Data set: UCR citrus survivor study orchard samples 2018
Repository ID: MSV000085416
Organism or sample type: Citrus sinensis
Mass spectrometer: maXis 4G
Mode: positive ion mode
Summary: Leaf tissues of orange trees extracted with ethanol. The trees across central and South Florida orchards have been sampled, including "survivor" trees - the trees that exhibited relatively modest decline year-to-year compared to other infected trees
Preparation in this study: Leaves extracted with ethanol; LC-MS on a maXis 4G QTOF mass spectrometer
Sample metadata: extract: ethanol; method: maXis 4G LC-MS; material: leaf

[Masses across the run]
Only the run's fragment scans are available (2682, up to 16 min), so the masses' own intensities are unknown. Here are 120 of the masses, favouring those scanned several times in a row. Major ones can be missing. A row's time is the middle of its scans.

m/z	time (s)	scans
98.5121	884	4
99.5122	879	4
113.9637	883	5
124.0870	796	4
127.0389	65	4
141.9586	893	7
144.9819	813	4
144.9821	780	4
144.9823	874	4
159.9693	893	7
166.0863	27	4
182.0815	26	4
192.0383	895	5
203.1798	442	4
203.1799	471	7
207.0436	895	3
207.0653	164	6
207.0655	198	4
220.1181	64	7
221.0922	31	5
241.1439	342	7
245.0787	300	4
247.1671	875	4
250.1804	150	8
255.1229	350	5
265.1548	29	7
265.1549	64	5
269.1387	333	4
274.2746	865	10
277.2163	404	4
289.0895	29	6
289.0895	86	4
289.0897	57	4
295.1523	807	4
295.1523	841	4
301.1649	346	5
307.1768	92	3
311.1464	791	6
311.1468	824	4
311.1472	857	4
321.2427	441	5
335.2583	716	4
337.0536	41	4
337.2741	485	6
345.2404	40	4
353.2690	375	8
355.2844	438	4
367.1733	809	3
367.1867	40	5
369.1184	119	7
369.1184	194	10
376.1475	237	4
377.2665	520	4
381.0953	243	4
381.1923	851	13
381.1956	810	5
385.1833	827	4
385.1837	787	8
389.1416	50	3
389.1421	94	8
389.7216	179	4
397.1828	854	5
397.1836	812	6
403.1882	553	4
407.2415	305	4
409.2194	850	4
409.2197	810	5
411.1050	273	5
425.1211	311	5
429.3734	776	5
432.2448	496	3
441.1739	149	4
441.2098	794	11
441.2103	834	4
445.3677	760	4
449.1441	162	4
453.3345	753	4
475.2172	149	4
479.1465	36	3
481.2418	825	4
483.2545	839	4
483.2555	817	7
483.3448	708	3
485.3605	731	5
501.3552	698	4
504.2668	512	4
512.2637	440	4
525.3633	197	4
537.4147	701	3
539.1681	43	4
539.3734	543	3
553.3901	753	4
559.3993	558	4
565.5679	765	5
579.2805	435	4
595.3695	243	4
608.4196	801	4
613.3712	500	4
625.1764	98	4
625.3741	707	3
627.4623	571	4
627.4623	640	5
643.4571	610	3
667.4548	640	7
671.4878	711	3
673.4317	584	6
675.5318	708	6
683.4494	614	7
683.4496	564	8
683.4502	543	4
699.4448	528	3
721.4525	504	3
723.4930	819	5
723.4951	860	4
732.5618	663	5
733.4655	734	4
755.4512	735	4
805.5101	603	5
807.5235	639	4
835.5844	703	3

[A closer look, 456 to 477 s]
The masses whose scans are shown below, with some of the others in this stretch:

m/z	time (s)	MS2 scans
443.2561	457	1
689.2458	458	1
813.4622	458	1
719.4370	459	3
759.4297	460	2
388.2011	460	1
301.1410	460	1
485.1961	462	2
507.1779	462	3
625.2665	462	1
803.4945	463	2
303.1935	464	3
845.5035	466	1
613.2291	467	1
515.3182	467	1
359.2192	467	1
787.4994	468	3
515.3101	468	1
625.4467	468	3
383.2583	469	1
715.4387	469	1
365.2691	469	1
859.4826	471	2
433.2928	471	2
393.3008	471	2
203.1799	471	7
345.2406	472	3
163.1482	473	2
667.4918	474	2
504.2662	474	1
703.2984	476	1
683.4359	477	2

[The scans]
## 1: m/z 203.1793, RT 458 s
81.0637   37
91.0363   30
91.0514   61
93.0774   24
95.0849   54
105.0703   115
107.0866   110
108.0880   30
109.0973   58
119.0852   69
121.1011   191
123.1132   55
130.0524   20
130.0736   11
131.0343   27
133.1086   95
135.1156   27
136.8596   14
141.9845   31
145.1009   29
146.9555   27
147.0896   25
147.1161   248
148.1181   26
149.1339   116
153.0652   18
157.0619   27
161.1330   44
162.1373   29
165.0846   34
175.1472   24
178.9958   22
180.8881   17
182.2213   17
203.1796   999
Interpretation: The ion is C15H23+.

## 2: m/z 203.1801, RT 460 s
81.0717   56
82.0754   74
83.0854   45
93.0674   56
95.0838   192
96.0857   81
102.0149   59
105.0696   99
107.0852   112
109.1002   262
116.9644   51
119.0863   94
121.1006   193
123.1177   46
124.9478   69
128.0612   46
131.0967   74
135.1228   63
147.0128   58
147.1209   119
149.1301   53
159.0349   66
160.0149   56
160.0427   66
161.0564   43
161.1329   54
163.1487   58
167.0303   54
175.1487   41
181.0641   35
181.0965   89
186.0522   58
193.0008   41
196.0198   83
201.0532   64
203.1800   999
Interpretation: Ion formula probably C15H23+.

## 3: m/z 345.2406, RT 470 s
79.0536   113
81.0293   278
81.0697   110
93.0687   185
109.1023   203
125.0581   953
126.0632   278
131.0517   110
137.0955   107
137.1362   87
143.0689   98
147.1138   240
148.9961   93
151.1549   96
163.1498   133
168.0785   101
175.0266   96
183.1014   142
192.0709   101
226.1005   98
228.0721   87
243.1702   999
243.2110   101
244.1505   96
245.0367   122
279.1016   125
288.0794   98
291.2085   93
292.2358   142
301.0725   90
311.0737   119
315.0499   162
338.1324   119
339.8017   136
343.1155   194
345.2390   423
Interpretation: The ion is C20H34NaO3+. This scan alone may not settle the call.

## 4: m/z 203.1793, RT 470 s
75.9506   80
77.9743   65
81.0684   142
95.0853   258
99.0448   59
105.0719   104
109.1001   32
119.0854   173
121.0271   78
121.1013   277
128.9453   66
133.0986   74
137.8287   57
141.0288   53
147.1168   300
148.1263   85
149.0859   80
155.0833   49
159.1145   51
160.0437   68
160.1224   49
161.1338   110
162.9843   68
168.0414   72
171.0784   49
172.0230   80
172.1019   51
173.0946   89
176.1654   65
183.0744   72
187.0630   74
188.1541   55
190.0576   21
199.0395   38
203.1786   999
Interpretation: The ion is C15H23+.

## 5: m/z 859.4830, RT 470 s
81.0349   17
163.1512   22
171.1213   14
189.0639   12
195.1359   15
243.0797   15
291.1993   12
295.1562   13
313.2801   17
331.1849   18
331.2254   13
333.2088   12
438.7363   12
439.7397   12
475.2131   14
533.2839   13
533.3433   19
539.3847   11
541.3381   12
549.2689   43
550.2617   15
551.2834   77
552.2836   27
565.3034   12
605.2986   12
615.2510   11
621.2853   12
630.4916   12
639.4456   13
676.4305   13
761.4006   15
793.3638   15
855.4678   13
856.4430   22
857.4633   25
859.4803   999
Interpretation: Ion formula probably C45H72NaO14+. This scan alone may not settle the call.

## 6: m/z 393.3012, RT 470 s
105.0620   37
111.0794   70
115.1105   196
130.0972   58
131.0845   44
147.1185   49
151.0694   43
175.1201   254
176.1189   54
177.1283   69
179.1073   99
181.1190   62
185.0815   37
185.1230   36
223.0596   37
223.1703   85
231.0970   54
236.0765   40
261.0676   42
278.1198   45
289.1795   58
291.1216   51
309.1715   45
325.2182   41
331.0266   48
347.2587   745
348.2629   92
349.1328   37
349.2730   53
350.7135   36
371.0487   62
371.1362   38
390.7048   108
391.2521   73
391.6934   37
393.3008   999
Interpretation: Ion formula probably C24H41O4+. This scan alone may not settle the call.
Peak assignments:
  m/z 111.0794 C7H11O+
  m/z 131.0845 C10H11+
  m/z 177.1283 C12H17O+
  m/z 179.1073 C11H15O2+
  m/z 185.0815 C9H13O4+
  m/z 347.2587 C22H35O3+
  m/z 349.2730 C22H37O3+
  m/z 393.3008 C24H41O4+ (precursor)

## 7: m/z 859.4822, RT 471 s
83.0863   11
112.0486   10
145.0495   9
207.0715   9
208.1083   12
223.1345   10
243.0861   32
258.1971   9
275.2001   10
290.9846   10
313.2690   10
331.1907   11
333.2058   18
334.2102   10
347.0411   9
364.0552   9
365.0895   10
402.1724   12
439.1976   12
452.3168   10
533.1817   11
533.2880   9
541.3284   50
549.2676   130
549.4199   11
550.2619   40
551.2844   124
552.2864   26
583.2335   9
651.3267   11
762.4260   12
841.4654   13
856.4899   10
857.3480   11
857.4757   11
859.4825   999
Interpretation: Ion formula probably C45H72NaO14+. This scan alone may not settle the call.
Peak assignments:
  m/z 83.0863 C6H11+
  m/z 145.0495 C6H9O4+
  m/z 243.0861 C11H15O6+
  m/z 275.2001 C18H27O2+
  m/z 331.1907 C20H27O4+
  m/z 333.2058 C20H29O4+
  m/z 439.1976 C22H31O9+
  m/z 533.1817 C21H34NaO14+
  m/z 533.2880 C31H42NaO6+
  m/z 550.2619 C25H42O13+•
  m/z 551.2844 C29H43O10+
  m/z 583.2335 C26H40NaO13+
  m/z 859.4825 C45H72NaO14+ (precursor)

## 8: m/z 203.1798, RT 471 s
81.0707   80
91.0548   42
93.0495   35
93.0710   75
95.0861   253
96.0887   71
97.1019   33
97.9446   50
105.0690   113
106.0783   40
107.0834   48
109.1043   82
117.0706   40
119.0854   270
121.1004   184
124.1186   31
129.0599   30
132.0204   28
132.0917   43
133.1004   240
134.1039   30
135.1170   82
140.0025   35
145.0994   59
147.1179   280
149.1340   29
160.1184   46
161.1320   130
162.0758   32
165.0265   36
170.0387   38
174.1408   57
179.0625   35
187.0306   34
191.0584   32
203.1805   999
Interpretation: The ion is C15H23+.
Peak assignments:
  m/z 81.0707 C6H9+
  m/z 91.0548 C7H7+
  m/z 95.0861 C7H11+
  m/z 97.1019 C7H13+
  m/z 105.0690 C8H9+
  m/z 106.0783 C8H10+•
  m/z 117.0706 C9H9+
  m/z 119.0854 C9H11+
  m/z 121.1004 C9H13+
  m/z 133.1004 C10H13+
  m/z 135.1170 C10H15+
  m/z 161.1320 C12H17+
  m/z 174.1408 C13H18+•
  m/z 203.1805 C15H23+ (precursor)

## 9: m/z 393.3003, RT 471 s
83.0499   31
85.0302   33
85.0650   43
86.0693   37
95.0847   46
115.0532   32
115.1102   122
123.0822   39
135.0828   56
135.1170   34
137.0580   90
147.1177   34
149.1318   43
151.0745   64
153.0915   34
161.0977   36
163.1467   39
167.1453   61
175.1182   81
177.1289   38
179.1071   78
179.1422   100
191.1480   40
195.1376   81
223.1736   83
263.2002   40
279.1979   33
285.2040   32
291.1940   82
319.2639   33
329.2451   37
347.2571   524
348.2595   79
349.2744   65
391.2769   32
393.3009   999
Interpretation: The ion is C24H41O4+.
Peak assignments:
  m/z 83.0499 C5H7O+
  m/z 85.0650 C5H9O+
  m/z 95.0847 C7H11+
  m/z 115.0532 C9H7+
  m/z 135.1170 C10H15+
  m/z 149.1318 C11H17+
  m/z 151.0745 C9H11O2+
  m/z 153.0915 C9H13O2+
  m/z 179.1071 C11H15O2+
  m/z 179.1422 C12H19O+
  m/z 195.1376 C12H19O2+
  m/z 263.2002 C17H27O2+
  m/z 319.2639 C21H35O2+
  m/z 347.2571 C22H35O3+
  m/z 349.2744 C22H37O3+
  m/z 393.3009 C24H41O4+ (precursor)

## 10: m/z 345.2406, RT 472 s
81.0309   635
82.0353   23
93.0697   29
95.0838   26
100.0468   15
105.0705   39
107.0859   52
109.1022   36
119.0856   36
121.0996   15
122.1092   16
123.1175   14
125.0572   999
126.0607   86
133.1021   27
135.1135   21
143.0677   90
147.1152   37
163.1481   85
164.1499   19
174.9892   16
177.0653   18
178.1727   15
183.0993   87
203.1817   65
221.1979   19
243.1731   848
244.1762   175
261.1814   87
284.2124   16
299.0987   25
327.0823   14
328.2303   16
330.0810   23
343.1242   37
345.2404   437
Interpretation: Likely formula C20H34O3 ([M+Na]+, ion C20H34NaO3+).
Peak assignments:
  m/z 81.0309 C3H6NaO+
  m/z 107.0859 C8H11+
  m/z 125.0572 C5H10NaO2+
  m/z 143.0677 C5H12NaO3+
  m/z 163.1481 C12H19+
  m/z 183.0993 C8H16NaO3+
  m/z 261.1814 C15H26NaO2+
  m/z 345.2404 C20H34NaO3+ (precursor)
Ranked candidates for C20H34O3 [M+Na]+:
  CC(C)CC(=O)OC1CC2(C)OC(C)(C)C1CC1C(C)CCC12 (0.11)
  CC1=CCC2(C)CCC(O)(C(C)C)C2C(OC(=O)CC(C)C)C1 (0.05)
  CCC(C)C(=O)OC(C)(C)C12CC3CC(C1)C(C(C)(C)O)(C3)C2 (0.04)
  not listed (0.80)

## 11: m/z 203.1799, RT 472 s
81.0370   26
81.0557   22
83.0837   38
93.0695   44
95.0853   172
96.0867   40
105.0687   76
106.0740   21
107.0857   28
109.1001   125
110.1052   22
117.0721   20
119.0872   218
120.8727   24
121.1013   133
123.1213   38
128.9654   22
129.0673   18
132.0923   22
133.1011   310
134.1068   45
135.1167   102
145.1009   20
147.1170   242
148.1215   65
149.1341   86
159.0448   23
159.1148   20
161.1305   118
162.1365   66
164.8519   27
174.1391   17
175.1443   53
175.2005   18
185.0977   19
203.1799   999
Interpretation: Likely formula C15H24O ([M+H-H2O]+, ion C15H23+). This scan alone may not settle the call.
Peak assignments:
  m/z 93.0695 C7H9+
  m/z 95.0853 C7H11+
  m/z 107.0857 C8H11+
  m/z 109.1001 C8H13+
  m/z 121.1013 C9H13+
  m/z 133.1011 C10H13+
  m/z 135.1167 C10H15+
  m/z 145.1009 C11H13+
  m/z 147.1170 C11H15+
  m/z 203.1799 C15H23+ (precursor)
Ranked candidates for C15H24O [M+H-H2O]+:
  CC1=C2C=C(C(C)C)CCC2(C)C(O)CC1 (0.15)
  CC(C)C1=CC2=C(CCC2(C)O)C(C)CC1 (0.10)
  not listed (0.75)

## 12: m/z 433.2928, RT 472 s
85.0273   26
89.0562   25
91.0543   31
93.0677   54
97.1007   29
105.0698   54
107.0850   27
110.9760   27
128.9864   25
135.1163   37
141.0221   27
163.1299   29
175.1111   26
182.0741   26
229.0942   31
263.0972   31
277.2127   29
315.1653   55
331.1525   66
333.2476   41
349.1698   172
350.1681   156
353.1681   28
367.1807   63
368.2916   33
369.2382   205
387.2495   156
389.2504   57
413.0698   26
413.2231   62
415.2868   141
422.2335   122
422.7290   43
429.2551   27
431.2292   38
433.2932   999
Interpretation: Losses from the precursor: C2H6O to 387.2495. Fragments with one fitting formula: 135.1163 C10H15+, 107.0850 C8H11+, 105.0698 C8H9+, 97.1007 C7H13+, 91.0543 C7H7+. No confident formula. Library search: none.

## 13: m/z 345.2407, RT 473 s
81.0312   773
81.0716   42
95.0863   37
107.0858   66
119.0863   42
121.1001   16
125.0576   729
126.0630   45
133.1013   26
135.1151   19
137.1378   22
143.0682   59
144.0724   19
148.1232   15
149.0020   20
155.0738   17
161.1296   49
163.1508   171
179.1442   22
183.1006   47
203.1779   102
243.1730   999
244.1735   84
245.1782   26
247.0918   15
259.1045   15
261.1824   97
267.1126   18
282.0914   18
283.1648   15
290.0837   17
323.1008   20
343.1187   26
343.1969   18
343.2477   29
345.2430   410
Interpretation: Likely formula C20H34O3 ([M+Na]+, ion C20H34NaO3+).
Peak assignments:
  m/z 81.0312 C3H6NaO+
  m/z 107.0858 C8H11+
  m/z 119.0863 C9H11+
  m/z 125.0576 C5H10NaO2+
  m/z 143.0682 C5H12NaO3+
  m/z 183.1006 C10H15O3+
  m/z 261.1824 C15H26NaO2+
  m/z 345.2430 C20H34NaO3+ (precursor)
Ranked candidates for C20H34O3 [M+Na]+:
  CC(C)CC(=O)OC1CC2(C)OC(C)(C)C1CC1C(C)CCC12 (0.11)
  CC1=CCC2(C)CCC(O)(C(C)C)C2C(OC(=O)CC(C)C)C1 (0.05)
  CCC(C)C(=O)OC(C)(C)C12CC3CC(C1)C(C(C)(C)O)(C3)C2 (0.04)
  not listed (0.80)

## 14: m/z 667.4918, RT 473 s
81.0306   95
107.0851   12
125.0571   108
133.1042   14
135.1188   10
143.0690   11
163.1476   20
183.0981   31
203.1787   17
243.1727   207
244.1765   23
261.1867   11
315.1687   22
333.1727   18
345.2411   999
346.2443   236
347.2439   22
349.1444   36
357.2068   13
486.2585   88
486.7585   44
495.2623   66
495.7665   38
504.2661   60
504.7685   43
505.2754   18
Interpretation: Appears at about the same time as scan 10, and together they fit one molecule, C20H34O3, as [M+Na]+ there and [2M+Na]+ here. The ion is then C40H68NaO6+.
Peak assignments:
  m/z 81.0306 C3H6NaO+
  m/z 125.0571 C5H10NaO2+
  m/z 243.1727 C15H24NaO+
  m/z 345.2411 C22H33O3+

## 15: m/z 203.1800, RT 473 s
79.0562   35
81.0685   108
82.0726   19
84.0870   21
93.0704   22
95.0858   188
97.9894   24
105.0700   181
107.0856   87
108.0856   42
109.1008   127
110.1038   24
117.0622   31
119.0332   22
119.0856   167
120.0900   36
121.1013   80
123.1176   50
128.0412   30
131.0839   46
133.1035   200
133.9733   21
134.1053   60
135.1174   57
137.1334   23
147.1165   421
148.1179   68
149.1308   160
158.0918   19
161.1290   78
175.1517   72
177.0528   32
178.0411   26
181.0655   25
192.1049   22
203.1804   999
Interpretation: Likely formula C15H24O ([M+H-H2O]+, ion C15H23+). This scan alone may not settle the call.
Peak assignments:
  m/z 93.0704 C7H9+
  m/z 95.0858 C7H11+
  m/z 105.0700 C8H9+
  m/z 107.0856 C8H11+
  m/z 109.1008 C8H13+
  m/z 119.0856 C9H11+
  m/z 121.1013 C9H13+
  m/z 123.1176 C9H15+
  m/z 135.1174 C10H15+
  m/z 147.1165 C11H15+
  m/z 203.1804 C15H23+ (precursor)
Ranked candidates for C15H24O [M+H-H2O]+:
  CC1=C2C=C(C(C)C)CCC2(C)C(O)CC1 (0.15)
  CC(C)C1=CC2=C(CCC2(C)O)C(C)CC1 (0.10)
  not listed (0.75)

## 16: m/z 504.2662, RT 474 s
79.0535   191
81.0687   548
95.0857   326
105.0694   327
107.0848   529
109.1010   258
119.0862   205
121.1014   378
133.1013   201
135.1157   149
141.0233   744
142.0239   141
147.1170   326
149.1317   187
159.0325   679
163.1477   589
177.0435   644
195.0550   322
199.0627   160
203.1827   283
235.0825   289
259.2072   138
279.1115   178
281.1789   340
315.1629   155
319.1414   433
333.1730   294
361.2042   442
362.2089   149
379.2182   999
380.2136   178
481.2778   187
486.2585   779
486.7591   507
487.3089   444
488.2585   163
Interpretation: Ion formula probably C30H35FN3O3+.
Peak assignments:
  m/z 79.0535 C6H7+
  m/z 95.0857 C7H11+
  m/z 105.0694 C8H9+
  m/z 107.0848 C8H11+
  m/z 109.1010 C8H13+
  m/z 149.1317 C11H17+
  m/z 159.0325 C6H6FNO3+•
  m/z 163.1477 C12H19+
  m/z 195.0550 C12H7N2O+
  m/z 199.0627 C12H9NO2+•
  m/z 281.1789 C16H24FNO2+•
  m/z 315.1629 C19H22FNO2+•
  m/z 379.2182 C24H28FN2O+
  m/z 380.2136 C23H27FN3O+

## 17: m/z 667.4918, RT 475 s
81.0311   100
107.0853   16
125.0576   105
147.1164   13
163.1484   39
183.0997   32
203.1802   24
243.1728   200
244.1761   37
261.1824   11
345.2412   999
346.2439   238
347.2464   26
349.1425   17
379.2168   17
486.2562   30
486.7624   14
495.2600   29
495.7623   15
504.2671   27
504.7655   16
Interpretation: Appears at about the same time as scan 10, and together they fit one molecule, C20H34O3, as [M+Na]+ there and [2M+Na]+ here. That would make the ion C40H68NaO6+.
Peak assignments:
  m/z 81.0311 C3H6NaO+
  m/z 125.0576 C5H10NaO2+
  m/z 345.2412 C22H33O3+

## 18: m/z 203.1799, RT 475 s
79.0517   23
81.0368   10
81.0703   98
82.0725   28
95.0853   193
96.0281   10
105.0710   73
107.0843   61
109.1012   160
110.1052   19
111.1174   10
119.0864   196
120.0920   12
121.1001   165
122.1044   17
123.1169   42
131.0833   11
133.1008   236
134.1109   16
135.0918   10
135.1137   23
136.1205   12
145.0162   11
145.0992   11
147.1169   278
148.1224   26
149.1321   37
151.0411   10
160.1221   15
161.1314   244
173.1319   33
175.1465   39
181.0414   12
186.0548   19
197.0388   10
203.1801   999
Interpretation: Likely formula C15H24O ([M+H-H2O]+, ion C15H23+). This scan alone may not settle the call.
Peak assignments:
  m/z 81.0703 C6H9+
  m/z 95.0853 C7H11+
  m/z 109.1012 C8H13+
  m/z 119.0864 C9H11+
  m/z 121.1001 C9H13+
  m/z 123.1169 C9H15+
  m/z 133.1008 C10H13+
  m/z 147.1169 C11H15+
  m/z 149.1321 C11H17+
  m/z 161.1314 C12H17+
  m/z 173.1319 C13H17+
  m/z 203.1801 C15H23+ (precursor)
Ranked candidates for C15H24O [M+H-H2O]+:
  CC1=C2C=C(C(C)C)CCC2(C)C(O)CC1 (0.15)
  CC(C)C1=CC2=C(CCC2(C)O)C(C)CC1 (0.10)
  not listed (0.75)

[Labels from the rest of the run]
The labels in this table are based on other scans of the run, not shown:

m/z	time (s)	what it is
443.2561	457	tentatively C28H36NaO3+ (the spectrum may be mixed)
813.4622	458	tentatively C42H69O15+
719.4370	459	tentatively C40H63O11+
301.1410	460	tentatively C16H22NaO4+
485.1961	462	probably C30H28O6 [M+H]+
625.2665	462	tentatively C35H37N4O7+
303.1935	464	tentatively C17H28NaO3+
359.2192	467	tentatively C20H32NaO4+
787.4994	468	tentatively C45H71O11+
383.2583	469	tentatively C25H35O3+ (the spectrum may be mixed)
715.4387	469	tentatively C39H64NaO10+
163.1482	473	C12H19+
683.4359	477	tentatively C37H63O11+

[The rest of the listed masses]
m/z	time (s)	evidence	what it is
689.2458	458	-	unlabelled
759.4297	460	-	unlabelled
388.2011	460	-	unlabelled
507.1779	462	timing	probably [M+Na]+ of the molecule that gives 485.1961 (C30H28O6)
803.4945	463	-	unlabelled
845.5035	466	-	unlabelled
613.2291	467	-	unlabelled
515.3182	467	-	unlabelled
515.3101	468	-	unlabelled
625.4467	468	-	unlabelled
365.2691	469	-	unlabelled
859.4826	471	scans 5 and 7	tentatively C45H72NaO14+
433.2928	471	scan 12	unlabelled
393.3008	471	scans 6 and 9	tentatively C24H41O4+
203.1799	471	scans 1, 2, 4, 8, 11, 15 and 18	probably C15H24O [M+H-H2O]+
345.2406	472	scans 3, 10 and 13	probably C20H34O3 [M+Na]+
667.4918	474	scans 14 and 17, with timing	probably [2M+Na]+ of the molecule that gives 345.2406 (C20H34O3)
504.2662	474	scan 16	tentatively C30H35FN3O3+
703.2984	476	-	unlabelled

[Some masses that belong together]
- At 462 s, 2 masses probably come from one molecule, C30H28O6: 485.1961 [M+H]+ and 507.1779 [M+Na]+.
- At 472 s, 2 masses probably come from one molecule, C20H34O3: 345.2406 [M+Na]+ and 667.4918 [2M+Na]+.